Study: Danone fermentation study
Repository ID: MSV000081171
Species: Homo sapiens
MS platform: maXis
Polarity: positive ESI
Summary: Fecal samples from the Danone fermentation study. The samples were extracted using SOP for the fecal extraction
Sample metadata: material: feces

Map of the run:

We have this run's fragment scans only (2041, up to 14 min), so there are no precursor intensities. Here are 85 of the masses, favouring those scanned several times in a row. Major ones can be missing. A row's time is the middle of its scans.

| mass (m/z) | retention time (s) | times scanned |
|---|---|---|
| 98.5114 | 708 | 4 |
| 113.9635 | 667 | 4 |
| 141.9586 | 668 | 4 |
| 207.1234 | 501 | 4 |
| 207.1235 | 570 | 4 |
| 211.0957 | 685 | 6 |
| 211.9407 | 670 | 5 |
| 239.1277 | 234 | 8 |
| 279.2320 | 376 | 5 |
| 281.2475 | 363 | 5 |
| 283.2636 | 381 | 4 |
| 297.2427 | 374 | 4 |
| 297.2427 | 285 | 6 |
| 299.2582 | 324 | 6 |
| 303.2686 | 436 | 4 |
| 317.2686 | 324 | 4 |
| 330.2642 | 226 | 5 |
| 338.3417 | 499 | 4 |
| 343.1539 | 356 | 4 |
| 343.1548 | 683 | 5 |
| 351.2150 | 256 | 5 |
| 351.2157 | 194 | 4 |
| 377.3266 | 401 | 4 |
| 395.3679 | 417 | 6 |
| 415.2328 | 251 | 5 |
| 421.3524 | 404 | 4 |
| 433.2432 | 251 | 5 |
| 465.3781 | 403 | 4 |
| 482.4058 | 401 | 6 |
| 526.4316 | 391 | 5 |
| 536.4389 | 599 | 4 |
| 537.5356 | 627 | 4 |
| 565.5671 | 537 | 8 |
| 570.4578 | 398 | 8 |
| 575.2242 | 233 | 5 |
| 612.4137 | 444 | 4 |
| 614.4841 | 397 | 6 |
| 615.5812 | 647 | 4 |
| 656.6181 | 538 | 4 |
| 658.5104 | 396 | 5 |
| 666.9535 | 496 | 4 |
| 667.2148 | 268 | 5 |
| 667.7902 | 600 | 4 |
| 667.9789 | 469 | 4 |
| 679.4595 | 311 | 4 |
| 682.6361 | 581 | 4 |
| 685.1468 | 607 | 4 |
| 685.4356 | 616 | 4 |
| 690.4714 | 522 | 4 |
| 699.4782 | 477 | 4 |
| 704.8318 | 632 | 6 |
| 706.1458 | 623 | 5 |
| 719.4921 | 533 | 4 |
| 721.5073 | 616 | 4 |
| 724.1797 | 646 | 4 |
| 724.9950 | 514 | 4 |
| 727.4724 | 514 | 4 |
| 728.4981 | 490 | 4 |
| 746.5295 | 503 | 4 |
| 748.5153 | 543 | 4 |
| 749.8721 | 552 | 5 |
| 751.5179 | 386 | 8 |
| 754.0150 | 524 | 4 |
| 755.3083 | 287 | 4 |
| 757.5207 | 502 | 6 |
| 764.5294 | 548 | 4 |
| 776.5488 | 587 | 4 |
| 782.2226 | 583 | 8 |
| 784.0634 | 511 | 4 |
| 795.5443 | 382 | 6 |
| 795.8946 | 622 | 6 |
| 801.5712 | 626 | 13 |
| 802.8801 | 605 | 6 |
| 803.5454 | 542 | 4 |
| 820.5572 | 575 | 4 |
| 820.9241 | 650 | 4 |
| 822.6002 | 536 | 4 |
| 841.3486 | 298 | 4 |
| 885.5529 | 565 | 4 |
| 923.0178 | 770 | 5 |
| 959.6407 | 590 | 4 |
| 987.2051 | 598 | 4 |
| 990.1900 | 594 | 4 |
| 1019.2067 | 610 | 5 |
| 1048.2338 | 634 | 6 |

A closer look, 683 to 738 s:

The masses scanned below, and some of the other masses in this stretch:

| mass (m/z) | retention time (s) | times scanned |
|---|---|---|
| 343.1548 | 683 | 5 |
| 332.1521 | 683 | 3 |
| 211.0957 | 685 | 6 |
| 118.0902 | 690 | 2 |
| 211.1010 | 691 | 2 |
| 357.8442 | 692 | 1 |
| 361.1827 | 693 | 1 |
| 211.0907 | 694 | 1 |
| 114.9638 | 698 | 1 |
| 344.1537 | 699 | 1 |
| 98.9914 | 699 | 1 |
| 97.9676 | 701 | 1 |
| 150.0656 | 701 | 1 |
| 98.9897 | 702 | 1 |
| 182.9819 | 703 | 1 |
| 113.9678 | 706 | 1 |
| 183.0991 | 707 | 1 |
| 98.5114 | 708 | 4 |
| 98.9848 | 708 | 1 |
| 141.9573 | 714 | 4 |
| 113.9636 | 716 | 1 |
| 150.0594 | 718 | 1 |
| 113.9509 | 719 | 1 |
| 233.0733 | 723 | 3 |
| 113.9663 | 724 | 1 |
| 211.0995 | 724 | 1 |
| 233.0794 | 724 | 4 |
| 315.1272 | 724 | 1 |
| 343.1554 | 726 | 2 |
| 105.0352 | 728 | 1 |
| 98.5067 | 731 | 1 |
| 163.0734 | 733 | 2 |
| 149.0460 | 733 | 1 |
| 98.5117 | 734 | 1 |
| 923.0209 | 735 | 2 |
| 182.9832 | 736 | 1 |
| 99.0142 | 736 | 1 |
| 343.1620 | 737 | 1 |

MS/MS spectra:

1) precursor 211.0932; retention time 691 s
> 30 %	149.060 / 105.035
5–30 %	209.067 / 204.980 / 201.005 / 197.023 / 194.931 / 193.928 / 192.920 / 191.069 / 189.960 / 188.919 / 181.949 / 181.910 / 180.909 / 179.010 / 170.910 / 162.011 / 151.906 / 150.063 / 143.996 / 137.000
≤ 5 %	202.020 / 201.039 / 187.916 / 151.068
Tentative composition C9H16NaO4+. This scan alone may not settle the call.

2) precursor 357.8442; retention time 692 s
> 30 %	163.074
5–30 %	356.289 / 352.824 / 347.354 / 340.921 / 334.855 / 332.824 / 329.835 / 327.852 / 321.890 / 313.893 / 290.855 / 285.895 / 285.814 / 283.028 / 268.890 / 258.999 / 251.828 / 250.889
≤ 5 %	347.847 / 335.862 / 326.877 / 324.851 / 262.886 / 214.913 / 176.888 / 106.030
Likely inorganic or metal-containing ion. Estimated probability 0.65.

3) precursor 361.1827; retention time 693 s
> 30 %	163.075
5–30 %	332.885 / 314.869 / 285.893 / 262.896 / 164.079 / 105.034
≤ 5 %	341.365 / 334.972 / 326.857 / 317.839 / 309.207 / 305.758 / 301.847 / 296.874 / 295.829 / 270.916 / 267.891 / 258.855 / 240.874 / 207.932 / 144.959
Tentative composition C20H26NO5+. The selected precursor is its M+1 isotope peak. Estimated probability 0.78.

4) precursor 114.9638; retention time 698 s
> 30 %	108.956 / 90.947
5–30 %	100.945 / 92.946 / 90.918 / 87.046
Likely inorganic or metal-containing ion. Estimated probability 0.80.

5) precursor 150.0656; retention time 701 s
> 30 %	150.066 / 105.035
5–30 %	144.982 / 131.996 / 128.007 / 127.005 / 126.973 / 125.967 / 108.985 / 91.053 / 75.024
Ion formula C7H8N3O+; adduct and structure open. This scan alone may not settle the call.

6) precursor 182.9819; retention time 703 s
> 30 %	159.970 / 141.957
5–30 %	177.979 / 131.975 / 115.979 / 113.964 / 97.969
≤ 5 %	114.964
Likely inorganic or metal-containing ion. Estimated probability 0.80.

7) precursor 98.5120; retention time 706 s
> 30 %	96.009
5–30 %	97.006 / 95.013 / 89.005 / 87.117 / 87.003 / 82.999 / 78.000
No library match. Formula: undetermined.

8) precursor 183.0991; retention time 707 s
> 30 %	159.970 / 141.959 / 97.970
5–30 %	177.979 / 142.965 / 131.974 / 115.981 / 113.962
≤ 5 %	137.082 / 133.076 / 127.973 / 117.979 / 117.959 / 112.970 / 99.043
Likely inorganic or metal-containing ion. Estimated probability 0.80.

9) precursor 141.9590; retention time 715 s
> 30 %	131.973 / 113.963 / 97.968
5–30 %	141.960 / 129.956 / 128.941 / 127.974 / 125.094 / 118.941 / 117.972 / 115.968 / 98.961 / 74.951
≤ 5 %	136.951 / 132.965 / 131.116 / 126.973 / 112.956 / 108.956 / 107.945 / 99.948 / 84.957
Likely inorganic or metal-containing ion. Estimated probability 0.80.

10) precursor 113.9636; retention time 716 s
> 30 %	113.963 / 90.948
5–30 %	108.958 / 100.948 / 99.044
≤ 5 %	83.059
Likely iron adduct ion: FeC2H4NO+. Estimated probability 0.96.

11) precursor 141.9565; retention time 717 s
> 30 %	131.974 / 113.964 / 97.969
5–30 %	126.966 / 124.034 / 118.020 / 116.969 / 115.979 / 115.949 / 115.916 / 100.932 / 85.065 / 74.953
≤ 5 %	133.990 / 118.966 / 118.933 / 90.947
Likely inorganic or metal-containing ion. Estimated probability 0.80.

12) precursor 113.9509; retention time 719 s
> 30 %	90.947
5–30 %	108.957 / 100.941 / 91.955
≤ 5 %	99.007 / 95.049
Likely iron adduct ion: FeCH2N2O+. Estimated probability 0.92.

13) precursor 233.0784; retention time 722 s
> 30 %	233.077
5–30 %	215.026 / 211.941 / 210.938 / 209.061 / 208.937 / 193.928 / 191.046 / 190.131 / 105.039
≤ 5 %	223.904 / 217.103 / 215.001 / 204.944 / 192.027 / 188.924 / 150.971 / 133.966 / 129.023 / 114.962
Tentative composition C11H14NaO4+. This scan alone may not settle the call.

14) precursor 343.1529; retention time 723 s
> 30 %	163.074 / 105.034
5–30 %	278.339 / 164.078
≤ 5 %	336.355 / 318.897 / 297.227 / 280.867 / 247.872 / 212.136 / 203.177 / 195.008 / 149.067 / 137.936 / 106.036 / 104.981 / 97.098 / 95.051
Tentative composition C20H23O5+. This scan alone may not settle the call. Some main peaks are unassigned, so the spectrum may be mixed.

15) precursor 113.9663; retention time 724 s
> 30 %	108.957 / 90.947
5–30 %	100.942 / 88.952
Likely inorganic or metal-containing ion. This scan alone may not settle the call. Estimated probability 0.76.

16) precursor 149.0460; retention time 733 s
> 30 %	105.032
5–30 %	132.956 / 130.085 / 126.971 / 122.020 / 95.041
Tentative composition C6H5N4O+. This scan alone may not settle the call. Estimated probability 0.55.
Annotated peaks: 105.032 C5H3N3+•

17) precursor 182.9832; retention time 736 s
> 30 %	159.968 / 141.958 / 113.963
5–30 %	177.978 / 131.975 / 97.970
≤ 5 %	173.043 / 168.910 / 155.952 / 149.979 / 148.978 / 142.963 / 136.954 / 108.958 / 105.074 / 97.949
Likely inorganic or metal-containing ion. Estimated probability 0.80.

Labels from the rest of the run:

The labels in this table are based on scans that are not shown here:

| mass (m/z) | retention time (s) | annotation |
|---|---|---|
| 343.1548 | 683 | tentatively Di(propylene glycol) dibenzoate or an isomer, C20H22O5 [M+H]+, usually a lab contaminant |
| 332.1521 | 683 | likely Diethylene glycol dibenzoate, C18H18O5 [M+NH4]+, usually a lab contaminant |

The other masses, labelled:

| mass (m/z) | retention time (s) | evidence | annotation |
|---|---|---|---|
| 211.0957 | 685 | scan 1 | tentatively C9H16NaO4+ |
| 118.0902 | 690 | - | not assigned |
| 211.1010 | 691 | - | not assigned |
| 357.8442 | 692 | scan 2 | probably an inorganic or metal-containing ion |
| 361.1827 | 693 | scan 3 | perhaps an isotope peak of C20H26NO5+ |
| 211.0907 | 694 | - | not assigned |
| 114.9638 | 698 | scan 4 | probably an inorganic or metal-containing ion |
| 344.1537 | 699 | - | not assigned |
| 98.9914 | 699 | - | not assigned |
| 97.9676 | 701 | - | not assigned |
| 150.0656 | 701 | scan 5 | probably C7H8N3O+ |
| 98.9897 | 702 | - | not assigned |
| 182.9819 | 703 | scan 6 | probably an inorganic or metal-containing ion |
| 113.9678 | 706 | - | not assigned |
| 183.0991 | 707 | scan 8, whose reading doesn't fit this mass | not assigned |
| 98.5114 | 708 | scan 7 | not assigned |
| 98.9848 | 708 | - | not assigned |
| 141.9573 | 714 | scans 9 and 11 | probably an inorganic or metal-containing ion |
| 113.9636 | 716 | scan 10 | probably an iron adduct ion |
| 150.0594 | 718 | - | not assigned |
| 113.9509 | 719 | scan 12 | probably an iron adduct ion |
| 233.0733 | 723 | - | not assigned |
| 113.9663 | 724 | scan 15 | probably an inorganic or metal-containing ion |
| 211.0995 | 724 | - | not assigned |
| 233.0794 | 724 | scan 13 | tentatively C11H14NaO4+ |
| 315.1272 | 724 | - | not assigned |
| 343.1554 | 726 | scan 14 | tentatively C20H23O5+ (the spectrum may be mixed) |
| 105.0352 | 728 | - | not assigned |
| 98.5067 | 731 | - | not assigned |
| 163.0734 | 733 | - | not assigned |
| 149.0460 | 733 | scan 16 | tentatively C6H5N4O+ |
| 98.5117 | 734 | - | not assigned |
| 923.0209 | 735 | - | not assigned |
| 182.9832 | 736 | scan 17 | probably an inorganic or metal-containing ion |
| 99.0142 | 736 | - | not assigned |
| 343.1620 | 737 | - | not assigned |